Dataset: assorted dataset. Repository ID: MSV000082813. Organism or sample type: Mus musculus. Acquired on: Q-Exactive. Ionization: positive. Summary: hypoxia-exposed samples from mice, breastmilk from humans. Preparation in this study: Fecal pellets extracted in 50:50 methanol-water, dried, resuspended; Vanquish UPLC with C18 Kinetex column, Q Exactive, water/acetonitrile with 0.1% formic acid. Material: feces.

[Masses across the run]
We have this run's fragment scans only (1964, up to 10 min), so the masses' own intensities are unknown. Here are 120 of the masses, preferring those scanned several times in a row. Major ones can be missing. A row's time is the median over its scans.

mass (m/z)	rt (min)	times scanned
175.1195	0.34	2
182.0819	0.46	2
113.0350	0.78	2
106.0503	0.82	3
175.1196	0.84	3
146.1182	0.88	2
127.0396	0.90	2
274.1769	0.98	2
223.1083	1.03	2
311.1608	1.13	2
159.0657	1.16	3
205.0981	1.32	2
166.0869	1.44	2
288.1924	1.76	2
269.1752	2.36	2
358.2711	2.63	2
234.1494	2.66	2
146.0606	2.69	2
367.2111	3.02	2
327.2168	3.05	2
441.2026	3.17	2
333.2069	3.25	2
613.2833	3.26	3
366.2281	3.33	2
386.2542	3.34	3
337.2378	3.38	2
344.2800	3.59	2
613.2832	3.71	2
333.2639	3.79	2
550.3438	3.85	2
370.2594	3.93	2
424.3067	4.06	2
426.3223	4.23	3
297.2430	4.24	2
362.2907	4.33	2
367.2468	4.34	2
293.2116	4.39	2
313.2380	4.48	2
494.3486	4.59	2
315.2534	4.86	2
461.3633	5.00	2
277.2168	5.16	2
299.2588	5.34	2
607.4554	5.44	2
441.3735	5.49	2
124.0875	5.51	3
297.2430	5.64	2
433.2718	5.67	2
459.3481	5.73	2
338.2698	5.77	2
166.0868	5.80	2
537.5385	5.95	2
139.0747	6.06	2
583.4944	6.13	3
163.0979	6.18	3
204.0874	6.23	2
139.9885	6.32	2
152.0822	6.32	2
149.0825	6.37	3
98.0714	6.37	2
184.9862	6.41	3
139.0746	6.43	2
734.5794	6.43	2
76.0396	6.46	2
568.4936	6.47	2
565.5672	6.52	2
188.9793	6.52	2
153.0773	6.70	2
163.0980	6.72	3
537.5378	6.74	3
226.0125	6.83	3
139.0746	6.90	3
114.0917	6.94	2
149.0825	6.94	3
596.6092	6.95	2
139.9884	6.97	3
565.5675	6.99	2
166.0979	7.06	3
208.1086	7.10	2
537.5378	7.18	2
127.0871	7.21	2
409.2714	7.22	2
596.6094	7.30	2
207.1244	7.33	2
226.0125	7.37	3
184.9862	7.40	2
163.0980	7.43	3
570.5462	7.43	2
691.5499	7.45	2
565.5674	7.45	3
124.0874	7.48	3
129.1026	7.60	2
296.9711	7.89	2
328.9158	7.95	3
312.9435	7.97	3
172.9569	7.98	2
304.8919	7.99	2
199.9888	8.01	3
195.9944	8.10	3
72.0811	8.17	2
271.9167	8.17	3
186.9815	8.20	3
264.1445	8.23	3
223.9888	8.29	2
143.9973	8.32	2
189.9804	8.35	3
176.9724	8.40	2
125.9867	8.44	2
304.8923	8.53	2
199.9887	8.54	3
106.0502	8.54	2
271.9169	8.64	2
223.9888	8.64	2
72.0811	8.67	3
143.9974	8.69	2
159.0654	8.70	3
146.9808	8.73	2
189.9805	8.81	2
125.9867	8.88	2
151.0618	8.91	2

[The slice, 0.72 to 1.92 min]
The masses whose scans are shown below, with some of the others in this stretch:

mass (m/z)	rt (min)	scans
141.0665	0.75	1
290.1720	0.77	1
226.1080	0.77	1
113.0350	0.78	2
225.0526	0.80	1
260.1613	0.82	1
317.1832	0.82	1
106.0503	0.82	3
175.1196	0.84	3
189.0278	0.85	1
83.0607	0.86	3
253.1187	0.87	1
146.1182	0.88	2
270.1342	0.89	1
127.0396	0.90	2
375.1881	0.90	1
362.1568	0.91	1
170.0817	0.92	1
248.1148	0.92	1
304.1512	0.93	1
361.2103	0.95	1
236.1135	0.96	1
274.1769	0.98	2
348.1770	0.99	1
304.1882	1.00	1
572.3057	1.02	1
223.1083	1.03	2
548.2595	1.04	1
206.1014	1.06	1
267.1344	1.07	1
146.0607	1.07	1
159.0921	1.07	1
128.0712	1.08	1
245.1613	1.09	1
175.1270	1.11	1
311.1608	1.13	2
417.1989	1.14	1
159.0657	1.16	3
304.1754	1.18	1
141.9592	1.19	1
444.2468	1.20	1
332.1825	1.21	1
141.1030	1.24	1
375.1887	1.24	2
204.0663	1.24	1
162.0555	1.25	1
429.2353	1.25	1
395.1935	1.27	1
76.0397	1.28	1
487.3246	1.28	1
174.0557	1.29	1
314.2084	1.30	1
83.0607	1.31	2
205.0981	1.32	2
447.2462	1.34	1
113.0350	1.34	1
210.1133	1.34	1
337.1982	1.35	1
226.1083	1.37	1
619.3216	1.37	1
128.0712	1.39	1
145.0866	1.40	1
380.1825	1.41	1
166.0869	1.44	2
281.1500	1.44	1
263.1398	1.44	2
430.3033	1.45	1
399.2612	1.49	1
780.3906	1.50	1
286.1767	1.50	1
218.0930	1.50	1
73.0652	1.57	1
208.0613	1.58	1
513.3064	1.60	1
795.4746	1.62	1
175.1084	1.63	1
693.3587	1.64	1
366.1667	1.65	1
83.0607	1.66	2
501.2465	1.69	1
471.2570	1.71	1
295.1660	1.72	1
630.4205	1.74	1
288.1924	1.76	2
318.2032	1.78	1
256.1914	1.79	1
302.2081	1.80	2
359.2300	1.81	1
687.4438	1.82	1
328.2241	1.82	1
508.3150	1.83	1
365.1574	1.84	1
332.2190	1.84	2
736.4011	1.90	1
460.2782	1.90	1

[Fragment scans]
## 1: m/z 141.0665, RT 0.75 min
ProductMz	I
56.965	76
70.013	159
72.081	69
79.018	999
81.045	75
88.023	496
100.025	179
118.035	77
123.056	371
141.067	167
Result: Tentatively imidazole propionate, O=C(O)CCc1c[nH]cn1 (C6H8N2O2, [M+H]+). Confidence 0.69.
Structure candidates for C6H8N2O2 [M+H]+, most likely first: imidazole propionate, O=C(O)CCc1c[nH]cn1, p=0.69; 2-(1,2-dihydropyrazin-2-yl)acetic acid, O=C(O)CC1C=NC=CN1, p=0.09; other, p=0.22
Annotated peaks: 141.067 precursor; 123.056 C6H7N2O+ (loss of H2O); 81.045 C4H5N2+ (loss of C2H4O2); 79.018 C5H3O+ (loss of CH6N2O)

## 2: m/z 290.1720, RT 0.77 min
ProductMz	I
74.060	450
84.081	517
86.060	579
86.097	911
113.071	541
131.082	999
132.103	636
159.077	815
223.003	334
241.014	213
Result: C12H24N3O5+; most likely C12H23N3O5 as [M+H]+. No structure assigned. Confidence 0.95.
Structure candidates for C12H23N3O5 [M+H]+, most likely first: Thr-Gly-Leu, CC(C)CC(NC(=O)CNC(=O)C(N)C(C)O)C(=O)O, p=0.28; Thr-Gly-Ile, CCC(C)C(NC(=O)CNC(=O)C(N)C(C)O)C(=O)O, p=0.13; other, p=0.59
Annotated peaks: 159.077 C6H11N2O3+; 132.103 C6H14NO2+; 131.082 C5H11N2O2+; 113.071 C5H9N2O+; 86.097 C5H12N+; 86.060 C4H8NO+; 84.081 C5H10N+; 74.060 C3H8NO+

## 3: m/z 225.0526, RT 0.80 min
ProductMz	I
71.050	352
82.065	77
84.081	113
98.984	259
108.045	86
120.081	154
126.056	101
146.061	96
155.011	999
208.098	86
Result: Low-mass fragments fit 126.056 C6H8NO2+, 120.081 C8H10N+, 108.045 C6H6NO+, 84.081 C5H10N+, 82.065 C5H8N+, 71.050 C4H7O+. Possible markers: 120.081 (phenylalanine immonium). No confident formula. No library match.

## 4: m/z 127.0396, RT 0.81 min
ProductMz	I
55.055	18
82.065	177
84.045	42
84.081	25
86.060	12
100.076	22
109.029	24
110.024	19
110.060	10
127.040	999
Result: Neutral losses: H2O to 109.029. Low-mass fragments fit 109.029 C6H5O2+, 55.055 C4H7+. No confident formula. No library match.

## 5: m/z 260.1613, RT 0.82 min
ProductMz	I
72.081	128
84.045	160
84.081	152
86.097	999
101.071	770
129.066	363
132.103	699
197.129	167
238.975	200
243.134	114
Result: C11H22N3O4+; most likely C11H21N3O4 as [M+H]+. No structure assigned. Confidence 0.98. Class: Carboxylic acids and derivatives.
Annotated peaks: 243.134 C11H19N2O4+ (loss of NH3); 197.129 C10H17N2O2+ (loss of CH5NO2); 132.103 C6H14NO2+; 129.066 C5H9N2O2+; 101.071 C4H9N2O+; 86.097 C5H12N+; 84.081 C5H10N+; 84.045 C4H6NO+; 72.081 C4H10N+

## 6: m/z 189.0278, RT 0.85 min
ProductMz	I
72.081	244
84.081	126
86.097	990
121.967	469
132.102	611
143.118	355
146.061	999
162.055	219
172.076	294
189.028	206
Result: No confident formula. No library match.

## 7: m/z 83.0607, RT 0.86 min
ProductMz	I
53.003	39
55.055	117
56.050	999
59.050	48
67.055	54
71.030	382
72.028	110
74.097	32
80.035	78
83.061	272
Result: C4H7N2+; most likely C4H6N2 as [M+H]+. No structure assigned. Confidence 0.97.
Structure candidates for C4H6N2 [M+H]+, most likely first: Fomepizole, Cc1cn[nH]c1, p=0.32; 4-methylimidazole, Cc1cnc[nH]1, p=0.06; other, p=0.62
Annotated peaks: 83.061 precursor; 56.050 C3H6N+ (loss of HCN)

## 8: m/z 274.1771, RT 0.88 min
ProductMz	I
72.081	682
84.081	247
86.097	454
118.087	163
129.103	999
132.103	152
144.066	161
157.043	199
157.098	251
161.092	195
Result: C12H24N3O4+; most likely C12H23N3O4 as [M+H]+. No structure assigned. Confidence 0.96.
Annotated peaks: 161.092 C6H13N2O3+; 157.098 C7H13N2O2+; 144.066 C6H10NO3+; 132.103 C6H14NO2+; 129.103 C6H13N2O+; 118.087 C5H12NO2+; 86.097 C5H12N+; 84.081 C5H10N+; 72.081 C4H10N+

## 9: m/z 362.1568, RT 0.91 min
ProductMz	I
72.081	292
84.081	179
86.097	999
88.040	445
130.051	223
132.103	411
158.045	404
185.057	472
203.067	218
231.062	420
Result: C14H24N3O8+; most likely C14H23N3O8 as [M+H]+. No structure assigned. Confidence 0.96. Class: Polypeptides.
Structure candidates for C14H23N3O8 [M+H]+, most likely first: Asp-Asp-Ile, CCC(C)C(NC(=O)C(CC(=O)O)NC(=O)C(N)CC(=O)O)C(=O)O, p=0.15; Asp-Asp-Leu, CC(C)CC(NC(=O)C(CC(=O)O)NC(=O)C(N)CC(=O)O)C(=O)O, p=0.14; other, p=0.71
Annotated peaks: 231.062 C8H11N2O6+; 203.067 C7H11N2O5+; 185.057 C7H9N2O4+; 158.045 C6H8NO4+; 132.103 C6H14NO2+; 130.051 C5H8NO3+; 88.040 C3H6NO2+; 86.097 C5H12N+; 84.081 C5H10N+; 72.081 C4H10N+

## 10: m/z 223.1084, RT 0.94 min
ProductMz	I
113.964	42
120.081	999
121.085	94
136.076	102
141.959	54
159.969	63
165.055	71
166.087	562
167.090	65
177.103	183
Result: [M+H]+ of Glycyl-L-phenylalanine (C11H14N2O3); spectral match. OC(=O)C(Cc1ccccc1)NC(=O)CN.
Annotated peaks: 177.103 C10H13N2O+ (loss of CH2O2); 166.087 C9H12NO2+ from *NC(Cc1ccccc1)C(=O)O; 165.055 C9H9O3+ (loss of C2H6N2); 120.081 C8H10N+ phenylalanine immonium

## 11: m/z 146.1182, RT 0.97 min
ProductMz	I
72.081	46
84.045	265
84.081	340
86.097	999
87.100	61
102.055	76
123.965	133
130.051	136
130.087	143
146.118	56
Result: Composition C7H16NO2+; not identified further. Confidence 1.00. Class: Carboxylic acids and derivatives.
Annotated peaks: 146.118 precursor; 130.087 C6H12NO2+ (loss of CH4); 102.055 C4H8NO2+ (loss of C3H8); 86.097 C5H12N+ (loss of C2H4O2); 84.081 C5H10N+ (loss of C2H6O2); 84.045 C4H6NO+; 72.081 C4H10N+ (loss of C3H6O2)

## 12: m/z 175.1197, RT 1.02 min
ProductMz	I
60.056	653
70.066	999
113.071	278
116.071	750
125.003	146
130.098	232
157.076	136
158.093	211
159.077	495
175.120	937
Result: [M+H]+ of C6H14N4O2. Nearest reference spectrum Arginine, N=C(N)NCCCC(N)C(=O)O; the fit is partial, so an isomer is as likely.
Annotated peaks: 175.120 precursor; 158.093 C6H12N3O2+ (loss of NH3); 130.098 C5H12N3O+ (loss of CH3NO); 116.071 C5H10NO2+ (loss of CH5N3); 113.071 C5H9N2O+ (loss of CH6N2O); 70.066 C4H8N+

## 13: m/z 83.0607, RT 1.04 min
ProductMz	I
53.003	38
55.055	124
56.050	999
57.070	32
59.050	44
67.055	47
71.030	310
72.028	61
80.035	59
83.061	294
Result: C4H7N2+; most likely C4H6N2 as [M+H]+. No structure assigned. Confidence 0.97.
Structure candidates for C4H6N2 [M+H]+, most likely first: Fomepizole, Cc1cn[nH]c1, p=0.32; 4-methylimidazole, Cc1cnc[nH]1, p=0.06; other, p=0.62
Annotated peaks: 83.061 precursor; 56.050 C3H6N+ (loss of HCN)

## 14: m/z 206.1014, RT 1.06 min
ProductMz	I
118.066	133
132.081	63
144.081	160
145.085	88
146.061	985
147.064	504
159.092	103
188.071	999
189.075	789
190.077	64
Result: Likely Tryptophan, NC(Cc1c[nH]c2ccccc12)C(=O)O (C11H12N2O2, [M+H]+). What was isolated is the M+1 isotope of that ion. Confidence 0.75.

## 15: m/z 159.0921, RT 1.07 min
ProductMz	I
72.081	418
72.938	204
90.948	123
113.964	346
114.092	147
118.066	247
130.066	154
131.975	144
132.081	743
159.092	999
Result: Ion formula probably C10H11N2+.

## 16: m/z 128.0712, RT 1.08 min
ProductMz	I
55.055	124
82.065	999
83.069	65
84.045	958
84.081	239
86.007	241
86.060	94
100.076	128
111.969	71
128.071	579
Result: Level 3: related to the [M+H-H2O]+ ion of 5-aminopentanoate, NCCCCC(=O)O, with +CO (+27.9949 Da). Ion formula C6H10NO2+. The link is tentative.
Annotated peaks: 128.071 precursor; 100.076 C5H10NO+ (loss of CO); 86.060 C4H8NO+ (loss of C2H2O); 84.045 C4H6NO+ (loss of C2H4O); 82.065 C5H8N+ (loss of CH2O2); 55.055 C4H7+ (loss of C2H3NO2)

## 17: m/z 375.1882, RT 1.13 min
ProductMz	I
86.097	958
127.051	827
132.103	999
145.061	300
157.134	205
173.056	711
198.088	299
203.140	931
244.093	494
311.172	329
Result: C15H27N4O7+; most likely C15H26N4O7 as [M+H]+. No structure assigned. Confidence 1.00.
Annotated peaks: 311.172 C14H23N4O4+ (loss of CH2O2 + H2O); 244.093 C9H14N3O5+; 203.140 C9H19N2O3+; 198.088 C8H12N3O3+; 173.056 C6H9N2O4+; 157.134 C8H17N2O+; 145.061 C5H9N2O3+; 132.103 C6H14NO2+; 127.051 C5H7N2O2+; 86.097 C5H12N+

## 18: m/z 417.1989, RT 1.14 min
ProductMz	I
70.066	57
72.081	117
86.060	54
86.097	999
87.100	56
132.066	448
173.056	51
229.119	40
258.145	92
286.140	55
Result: C17H29N4O8+; most likely C17H28N4O8 as [M+H]+. No structure assigned. Confidence 0.89.
Annotated peaks: 286.140 C12H20N3O5+; 258.145 C11H20N3O4+; 173.056 C6H9N2O4+; 132.066 C5H10NO3+; 86.097 C5H12N+; 86.060 C4H8NO+; 72.081 C4H10N+; 70.066 C4H8N+

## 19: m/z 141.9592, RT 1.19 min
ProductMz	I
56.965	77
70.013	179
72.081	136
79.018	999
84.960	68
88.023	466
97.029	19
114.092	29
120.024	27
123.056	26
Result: No confident formula. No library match.

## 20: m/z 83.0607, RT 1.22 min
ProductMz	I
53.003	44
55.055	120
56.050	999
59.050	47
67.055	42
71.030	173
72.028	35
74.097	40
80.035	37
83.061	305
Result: C4H7N2+; most likely C4H6N2 as [M+H]+. No structure assigned. Confidence 0.97.
Structure candidates for C4H6N2 [M+H]+, most likely first: Fomepizole, Cc1cn[nH]c1, p=0.32; 4-methylimidazole, Cc1cnc[nH]1, p=0.06; other, p=0.62
Annotated peaks: 83.061 precursor; 56.050 C3H6N+ (loss of HCN)

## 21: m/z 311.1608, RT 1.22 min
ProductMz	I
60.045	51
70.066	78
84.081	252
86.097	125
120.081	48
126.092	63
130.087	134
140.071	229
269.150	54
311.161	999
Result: C15H23N2O5+; most likely C15H22N2O5 as [M+H]+. No structure assigned. Confidence 0.93. Class: Carboxylic acids and derivatives.
Structure candidates for C15H22N2O5 [M+H]+, most likely first: COc1cn(CCCCC(NC(C)=O)C(=O)O)c(C)cc1=O (in silico), p=0.07; CCc1c(O)c(=O)ccn1CCCCC(NC(C)=O)C(=O)O (in silico), p=0.03; other, p=0.90
Annotated peaks: 311.161 precursor; 269.150 C13H21N2O4+ (loss of C2H2O); 140.071 C7H10NO2+; 130.087 C6H12NO2+; 126.092 C7H12NO+; 120.081 C8H10N+; 86.097 C5H12N+; 84.081 C5H10N+; 70.066 C4H8N+; 60.045 C2H6NO+

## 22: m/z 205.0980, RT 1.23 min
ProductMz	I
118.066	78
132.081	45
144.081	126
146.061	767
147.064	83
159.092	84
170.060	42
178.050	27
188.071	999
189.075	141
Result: [M+H]+ of Tryptophan (C11H12N2O2); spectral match. NC(Cc1c[nH]c2ccccc12)C(=O)O Ambiguous: O=C(O)CNCc1c[nH]c2ccccc12 fits too.
Annotated peaks: 188.071 C11H10NO2+ (loss of NH3); 170.060 C11H8NO+ (loss of H2O + NH3); 159.092 C10H11N2+ (loss of CH2O2); 146.061 C9H8NO+ (loss of C2H5NO); 144.081 C10H10N+ (loss of CH3NO2); 132.081 C9H10N+ (loss of C2H3NO2); 118.066 C8H8N+ (loss of C3H5NO2)

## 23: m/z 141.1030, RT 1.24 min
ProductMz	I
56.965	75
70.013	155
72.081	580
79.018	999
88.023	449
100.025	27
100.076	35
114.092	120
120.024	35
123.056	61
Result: C7H13N2O+; most likely C7H12N2O as [M+H]+. No structure assigned. Some main peaks are unassigned, so the spectrum may be mixed.

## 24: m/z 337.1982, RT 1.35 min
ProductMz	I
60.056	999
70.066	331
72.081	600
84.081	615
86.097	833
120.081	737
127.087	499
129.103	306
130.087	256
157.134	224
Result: Neutral losses: C6H12O6 to 157.134. Low-mass fragments fit 157.134 C8H17N2O+, 130.087 C6H12NO2+, 129.103 C6H13N2O+, 127.087 C6H11N2O+, 120.081 C8H10N+, 86.097 C5H12N+, 84.081 C5H10N+, 72.081 C4H10N+, 70.066 C4H8N+. Possible markers: 120.081 (phenylalanine immonium), 86.097 (leucine or isoleucine immonium), 84.081 (lysine or pipecolate immonium). No confident formula. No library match.

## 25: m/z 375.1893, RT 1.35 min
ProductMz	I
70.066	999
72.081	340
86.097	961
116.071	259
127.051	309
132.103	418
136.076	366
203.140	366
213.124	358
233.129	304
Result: C15H27N4O7+; most likely C15H26N4O7 as [M+H]+. No structure assigned. Confidence 0.96.
Annotated peaks: 233.129 C13H17N2O2+; 213.124 C10H17N2O3+; 203.140 C9H19N2O3+; 136.076 C8H10NO+; 132.103 C6H14NO2+; 127.051 C5H7N2O2+; 116.071 C5H10NO2+; 86.097 C5H12N+; 72.081 C4H10N+; 70.066 C4H8N+

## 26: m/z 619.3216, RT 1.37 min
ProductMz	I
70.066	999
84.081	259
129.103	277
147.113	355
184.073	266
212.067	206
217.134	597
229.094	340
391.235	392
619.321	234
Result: Low-mass fragments fit 147.113 C6H15N2O2+, 129.103 C6H13N2O+, 84.081 C5H10N+, 70.066 C4H8N+. Possible markers: 84.081 (lysine or pipecolate immonium), 70.066 (proline immonium). Formula candidates: C27H47N4O12+, score 0.18. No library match.

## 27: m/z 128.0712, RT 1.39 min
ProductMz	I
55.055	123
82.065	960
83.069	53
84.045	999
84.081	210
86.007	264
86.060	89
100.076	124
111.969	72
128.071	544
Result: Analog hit: 5-aminopentanoate | NCCCCC(=O)O | [M+H-H2O]+ | delta +27.9949 | +CO. That gives C6H10NO2+. The link is tentative.
Annotated peaks: 128.071 precursor; 100.076 C5H10NO+ (loss of CO); 86.060 C4H8NO+ (loss of C2H2O); 84.045 C4H6NO+ (loss of C2H4O); 82.065 C5H8N+ (loss of CH2O2); 55.055 C4H7+ (loss of C2H3NO2)

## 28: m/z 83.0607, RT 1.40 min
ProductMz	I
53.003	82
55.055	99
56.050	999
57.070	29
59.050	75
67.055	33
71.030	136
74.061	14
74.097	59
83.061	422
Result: C4H7N2+; most likely C4H6N2 as [M+H]+. No structure assigned. Confidence 0.97.
Structure candidates for C4H6N2 [M+H]+, most likely first: Fomepizole, Cc1cn[nH]c1, p=0.32; 4-methylimidazole, Cc1cnc[nH]1, p=0.06; other, p=0.62
Annotated peaks: 83.061 precursor; 56.050 C3H6N+ (loss of HCN)

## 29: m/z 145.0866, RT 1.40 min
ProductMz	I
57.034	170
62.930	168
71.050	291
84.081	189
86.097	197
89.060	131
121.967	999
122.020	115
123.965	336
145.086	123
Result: Low-mass fragments fit 89.060 C4H9O2+, 84.081 C5H10N+, 71.050 C4H7O+, 57.034 C3H5O+. Possible markers: 84.081 (lysine or pipecolate immonium). No confident formula. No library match.

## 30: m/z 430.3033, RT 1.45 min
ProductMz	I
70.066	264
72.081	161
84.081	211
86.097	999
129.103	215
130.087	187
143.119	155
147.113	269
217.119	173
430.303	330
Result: [M+H]+ of C20H39N5O5; a weak lead is CCC(C)C(N)C(=O)NC(C(=O)NC(C)C(=O)NC(CCCCN)C(=O)O)C(C)C or something close to it. Confidence 0.52.
Annotated peaks: 430.303 precursor; 217.119 C9H17N2O4+; 147.113 C6H15N2O2+; 143.119 C7H15N2O+; 130.087 C6H12NO2+; 129.103 C6H13N2O+; 86.097 C5H12N+; 84.081 C5H10N+; 72.081 C4H10N+; 70.066 C4H8N+

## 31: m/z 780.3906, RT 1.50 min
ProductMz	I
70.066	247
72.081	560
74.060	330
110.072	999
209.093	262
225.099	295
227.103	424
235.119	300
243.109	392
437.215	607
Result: Ion formula probably C34H54N9O12+. Confidence 0.69.
Structure candidates for C34H53N9O12 [M+H]+, most likely first: CC(=O)NC(C(=O)NC(C(=O)NC(C(=O)N1CCCC1C(=O)N1CCCC1C(=O)NC(Cc1cnc[nH]1)C(=O)NC(CO)C(=O)O)C(C)C)C(C)O)C(C)O (in silico), p=0.16; other, p=0.84
Annotated peaks: 243.109 C9H15N4O4+; 227.103 C10H15N2O4+; 225.099 C9H13N4O3+; 209.093 C10H13N2O3+; 110.072 C5H8N3+; 74.060 C3H8NO+; 72.081 C4H10N+; 70.066 C4H8N+

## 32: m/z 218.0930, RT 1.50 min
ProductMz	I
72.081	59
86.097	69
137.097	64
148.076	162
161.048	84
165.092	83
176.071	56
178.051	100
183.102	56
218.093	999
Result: Ion formula probably C11H12N3O2+. The call may need more than this one scan. Confidence 0.78.
Structure candidates for C11H11N3O2 [M+H]+, most likely first: CN1C(=N)NC(=O)C1=Cc1ccc(O)cc1, p=0.45; other, p=0.55
Annotated peaks: 218.093 precursor; 176.071 C10H10NO2+ (loss of CH2N2); 161.048 C9H7NO2+•; 148.076 C9H10NO+ (loss of C2H2N2O)

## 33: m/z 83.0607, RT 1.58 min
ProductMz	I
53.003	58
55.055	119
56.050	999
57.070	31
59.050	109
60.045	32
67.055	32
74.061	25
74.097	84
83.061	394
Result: C4H7N2+; most likely C4H6N2 as [M+H]+. No structure assigned. Confidence 0.96.
Structure candidates for C4H6N2 [M+H]+, most likely first: Fomepizole, Cc1cn[nH]c1, p=0.32; 4-methylimidazole, Cc1cnc[nH]1, p=0.06; other, p=0.62
Annotated peaks: 83.061 precursor; 56.050 C3H6N+ (loss of HCN)

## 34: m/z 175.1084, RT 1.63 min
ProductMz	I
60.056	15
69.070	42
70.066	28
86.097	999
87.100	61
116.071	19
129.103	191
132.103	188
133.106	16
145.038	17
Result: [M+H]+ of C7H14N2O3; a weak lead is 2-(carbamoylamino)-3-methylpentanoic acid, CCC(C)C(NC(N)=O)C(=O)O or something close to it. Confidence 0.51. Class: Carboxylic acids and derivatives.
Structure candidates for C7H14N2O3 [M+H]+, most likely first: 2-(carbamoylamino)-3-methylpentanoic acid, CCC(C)C(NC(N)=O)C(=O)O, p=0.40; CC(C)CC(NC(N)=O)C(=O)O, p=0.04; other, p=0.56
Annotated peaks: 132.103 C6H14NO2+ (loss of HNCO); 129.103 C6H13N2O+ (loss of CH2O2); 86.097 C5H12N+ (loss of C2H3NO3); 69.070 C5H9+

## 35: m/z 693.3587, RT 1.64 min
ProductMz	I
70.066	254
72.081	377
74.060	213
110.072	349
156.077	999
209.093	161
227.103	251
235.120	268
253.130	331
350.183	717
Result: Ion formula probably C31H49N8O10+. Confidence 0.82.
Annotated peaks: 235.120 C11H15N4O2+; 227.103 C10H15N2O4+; 209.093 C10H13N2O3+; 156.077 C6H10N3O2+; 110.072 C5H8N3+; 74.060 C3H8NO+; 72.081 C4H10N+; 70.066 C4H8N+

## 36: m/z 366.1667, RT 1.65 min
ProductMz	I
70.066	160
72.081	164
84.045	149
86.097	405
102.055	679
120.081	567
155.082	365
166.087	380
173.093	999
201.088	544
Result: [M+H]+ of C17H23N3O6; a weak lead is Glu-Ala-Phe, CC(NC(=O)C(N)CCC(=O)O)C(=O)NC(Cc1ccccc1)C(=O)O or something close to it. Confidence 0.52.
Structure candidates for C17H23N3O6 [M+H]+, most likely first: Glu-Ala-Phe, CC(NC(=O)C(N)CCC(=O)O)C(=O)NC(Cc1ccccc1)C(=O)O, p=0.42; other, p=0.58
Annotated peaks: 201.088 C8H13N2O4+; 173.093 C7H13N2O3+; 166.087 C9H12NO2+; 155.082 C7H11N2O2+; 120.081 C8H10N+; 102.055 C4H8NO2+; 86.097 C5H12N+; 84.045 C4H6NO+; 72.081 C4H10N+; 70.066 C4H8N+

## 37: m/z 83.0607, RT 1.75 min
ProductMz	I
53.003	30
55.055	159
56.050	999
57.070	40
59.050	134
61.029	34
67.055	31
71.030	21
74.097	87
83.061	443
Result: C4H7N2+; most likely C4H6N2 as [M+H]+. No structure assigned. Confidence 0.96.
Structure candidates for C4H6N2 [M+H]+, most likely first: Fomepizole, Cc1cn[nH]c1, p=0.32; 4-methylimidazole, Cc1cnc[nH]1, p=0.06; other, p=0.62
Annotated peaks: 83.061 precursor; 56.050 C3H6N+ (loss of HCN)

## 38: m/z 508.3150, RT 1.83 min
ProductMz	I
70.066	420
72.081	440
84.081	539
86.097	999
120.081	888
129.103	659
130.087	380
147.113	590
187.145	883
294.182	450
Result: Low-mass fragments fit 147.113 C6H15N2O2+, 130.087 C6H12NO2+, 129.103 C6H13N2O+, 120.081 C8H10N+, 86.097 C5H12N+, 84.081 C5H10N+, 72.081 C4H10N+, 70.066 C4H8N+. Possible markers: 120.081 (phenylalanine immonium), 86.097 (leucine or isoleucine immonium), 84.081 (lysine or pipecolate immonium). No confident formula. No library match.

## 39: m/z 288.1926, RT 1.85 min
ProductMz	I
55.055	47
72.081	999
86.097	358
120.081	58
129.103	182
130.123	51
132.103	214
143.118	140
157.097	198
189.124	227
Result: C13H26N3O4+; most likely C13H25N3O4 as [M+H]+. No structure assigned. Confidence 0.99.
Structure candidates for C13H25N3O4 [M+H]+, most likely first: Val-Gly-Ile, CCC(C)C(NC(=O)CNC(=O)C(N)C(C)C)C(=O)O, p=0.36; Val-Gly-Leu, CC(C)CC(NC(=O)CNC(=O)C(N)C(C)C)C(=O)O, p=0.09; other, p=0.55
Annotated peaks: 189.124 C8H17N2O3+ (loss of C5H9NO); 157.097 C7H13N2O2+; 143.118 C7H15N2O+; 132.103 C6H14NO2+; 130.123 C7H16NO+; 129.103 C6H13N2O+; 120.081 C8H10N+; 86.097 C5H12N+; 72.081 C4H10N+; 55.055 C4H7+

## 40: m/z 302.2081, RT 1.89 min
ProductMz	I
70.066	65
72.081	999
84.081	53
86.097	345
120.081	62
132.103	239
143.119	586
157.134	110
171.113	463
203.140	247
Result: C14H28N3O4+; most likely C14H27N3O4 as [M+H]+. No structure assigned. Confidence 0.97.
Structure candidates for C14H27N3O4 [M+H]+, most likely first: Ala-Val-Ile, CCC(C)C(NC(=O)C(NC(=O)C(C)N)C(C)C)C(=O)O, p=0.17; Ala-Val-Leu, CC(C)CC(NC(=O)C(NC(=O)C(C)N)C(C)C)C(=O)O, p=0.12; other, p=0.71
Annotated peaks: 203.140 C9H19N2O3+ (loss of C5H9NO); 171.113 C8H15N2O2+; 157.134 C8H17N2O+; 143.119 C7H15N2O+; 132.103 C6H14NO2+; 120.081 C8H10N+; 86.097 C5H12N+; 84.081 C5H10N+; 72.081 C4H10N+; 70.066 C4H8N+

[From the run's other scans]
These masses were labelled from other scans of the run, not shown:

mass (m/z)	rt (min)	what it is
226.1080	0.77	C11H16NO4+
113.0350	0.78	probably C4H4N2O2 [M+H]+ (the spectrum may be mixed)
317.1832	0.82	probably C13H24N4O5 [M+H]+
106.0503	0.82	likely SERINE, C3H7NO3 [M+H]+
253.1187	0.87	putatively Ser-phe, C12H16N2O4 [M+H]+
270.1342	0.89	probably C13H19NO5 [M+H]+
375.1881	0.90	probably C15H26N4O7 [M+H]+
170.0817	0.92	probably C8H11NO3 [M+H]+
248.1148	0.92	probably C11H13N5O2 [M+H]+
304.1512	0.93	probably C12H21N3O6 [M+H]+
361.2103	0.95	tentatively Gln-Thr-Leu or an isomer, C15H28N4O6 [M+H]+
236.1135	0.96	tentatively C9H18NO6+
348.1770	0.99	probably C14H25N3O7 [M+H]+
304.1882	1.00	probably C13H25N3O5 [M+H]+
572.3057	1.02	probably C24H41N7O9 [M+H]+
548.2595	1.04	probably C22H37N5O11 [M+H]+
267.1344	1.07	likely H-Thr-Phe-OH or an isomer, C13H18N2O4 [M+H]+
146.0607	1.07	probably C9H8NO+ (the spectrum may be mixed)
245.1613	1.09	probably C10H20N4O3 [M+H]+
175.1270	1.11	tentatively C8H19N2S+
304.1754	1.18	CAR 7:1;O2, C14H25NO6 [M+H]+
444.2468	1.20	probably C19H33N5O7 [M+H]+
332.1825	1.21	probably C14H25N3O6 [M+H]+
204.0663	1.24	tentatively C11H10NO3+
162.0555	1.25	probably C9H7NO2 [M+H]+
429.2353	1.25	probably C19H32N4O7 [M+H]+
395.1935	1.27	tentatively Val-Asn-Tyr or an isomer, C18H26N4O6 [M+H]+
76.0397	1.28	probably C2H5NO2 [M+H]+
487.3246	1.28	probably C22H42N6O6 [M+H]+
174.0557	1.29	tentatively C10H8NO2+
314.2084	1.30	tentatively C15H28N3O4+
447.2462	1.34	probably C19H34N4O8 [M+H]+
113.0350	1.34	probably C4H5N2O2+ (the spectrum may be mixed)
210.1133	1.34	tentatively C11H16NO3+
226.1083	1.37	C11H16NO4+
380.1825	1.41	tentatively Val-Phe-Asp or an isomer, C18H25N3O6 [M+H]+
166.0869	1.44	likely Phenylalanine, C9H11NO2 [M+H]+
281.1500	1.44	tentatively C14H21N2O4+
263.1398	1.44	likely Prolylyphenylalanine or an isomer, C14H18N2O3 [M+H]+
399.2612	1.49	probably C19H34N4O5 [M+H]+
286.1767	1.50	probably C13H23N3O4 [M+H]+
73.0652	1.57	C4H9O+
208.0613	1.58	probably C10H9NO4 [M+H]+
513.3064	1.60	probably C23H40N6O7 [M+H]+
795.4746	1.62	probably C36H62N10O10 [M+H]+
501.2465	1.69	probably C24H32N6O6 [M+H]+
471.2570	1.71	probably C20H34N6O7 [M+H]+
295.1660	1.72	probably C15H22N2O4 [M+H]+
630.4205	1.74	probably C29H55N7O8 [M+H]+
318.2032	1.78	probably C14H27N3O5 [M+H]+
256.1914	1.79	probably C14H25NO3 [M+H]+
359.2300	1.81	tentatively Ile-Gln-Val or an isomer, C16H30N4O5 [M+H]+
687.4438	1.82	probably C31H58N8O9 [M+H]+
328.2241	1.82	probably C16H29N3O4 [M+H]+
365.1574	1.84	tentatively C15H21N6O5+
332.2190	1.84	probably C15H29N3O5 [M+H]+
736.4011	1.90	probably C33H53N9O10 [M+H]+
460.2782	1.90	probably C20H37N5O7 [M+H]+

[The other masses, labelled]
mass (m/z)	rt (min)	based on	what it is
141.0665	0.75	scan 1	tentatively imidazole propionate, C6H8N2O2 [M+H]+
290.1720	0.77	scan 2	probably C12H23N3O5 [M+H]+
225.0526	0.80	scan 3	not assigned
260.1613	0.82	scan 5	probably C11H21N3O4 [M+H]+
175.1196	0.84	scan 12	tentatively Arginine or an isomer, C6H14N4O2 [M+H]+
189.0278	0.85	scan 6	not assigned
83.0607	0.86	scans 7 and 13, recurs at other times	probably C4H6N2 [M+H]+ (perhaps background, or a peak's tail)
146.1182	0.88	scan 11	C7H16NO2+
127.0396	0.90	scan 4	not assigned
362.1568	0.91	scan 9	probably C14H23N3O8 [M+H]+
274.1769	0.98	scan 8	probably C12H23N3O4 [M+H]+
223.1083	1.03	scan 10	putatively Glycyl-L-phenylalanine, C11H14N2O3 [M+H]+
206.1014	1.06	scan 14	perhaps an isotope peak of C11H13N2O2+
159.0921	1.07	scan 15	tentatively C10H11N2+
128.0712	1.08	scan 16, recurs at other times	C6H10NO2+ (perhaps background, or a peak's tail)
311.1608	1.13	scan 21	probably C15H22N2O5 [M+H]+
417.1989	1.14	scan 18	probably C17H28N4O8 [M+H]+
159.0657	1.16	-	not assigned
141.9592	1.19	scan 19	not assigned
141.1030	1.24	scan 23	probably C7H12N2O [M+H]+ (the spectrum may be mixed)
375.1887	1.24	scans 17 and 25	probably C15H26N4O7 [M+H]+
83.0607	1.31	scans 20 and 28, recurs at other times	probably C4H6N2 [M+H]+ (perhaps background, or a peak's tail)
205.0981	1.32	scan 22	putatively Tryptophan or an isomer, C11H12N2O2 [M+H]+
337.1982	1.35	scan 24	not assigned
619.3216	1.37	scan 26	not assigned
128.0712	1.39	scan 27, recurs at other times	C6H10NO2+ (perhaps background, or a peak's tail)
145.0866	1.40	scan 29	not assigned
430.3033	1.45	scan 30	tentatively CCC(C)C(N)C(=O)NC(C(=O)NC(C)C(=O)NC(CCCCN)C(=O)O)C(C)C or an isomer, C20H39N5O5 [M+H]+
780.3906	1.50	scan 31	tentatively C34H54N9O12+
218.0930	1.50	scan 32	tentatively C11H12N3O2+
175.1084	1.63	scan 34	tentatively 2-(carbamoylamino)-3-methylpentanoic acid or an isomer, C7H14N2O3 [M+H]+
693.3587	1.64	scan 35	tentatively C31H49N8O10+
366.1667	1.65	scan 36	tentatively Glu-Ala-Phe or an isomer, C17H23N3O6 [M+H]+
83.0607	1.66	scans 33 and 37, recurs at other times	probably C4H6N2 [M+H]+ (perhaps background, or a peak's tail)
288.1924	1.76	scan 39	probably C13H25N3O4 [M+H]+
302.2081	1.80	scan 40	probably C14H27N3O4 [M+H]+
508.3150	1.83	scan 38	not assigned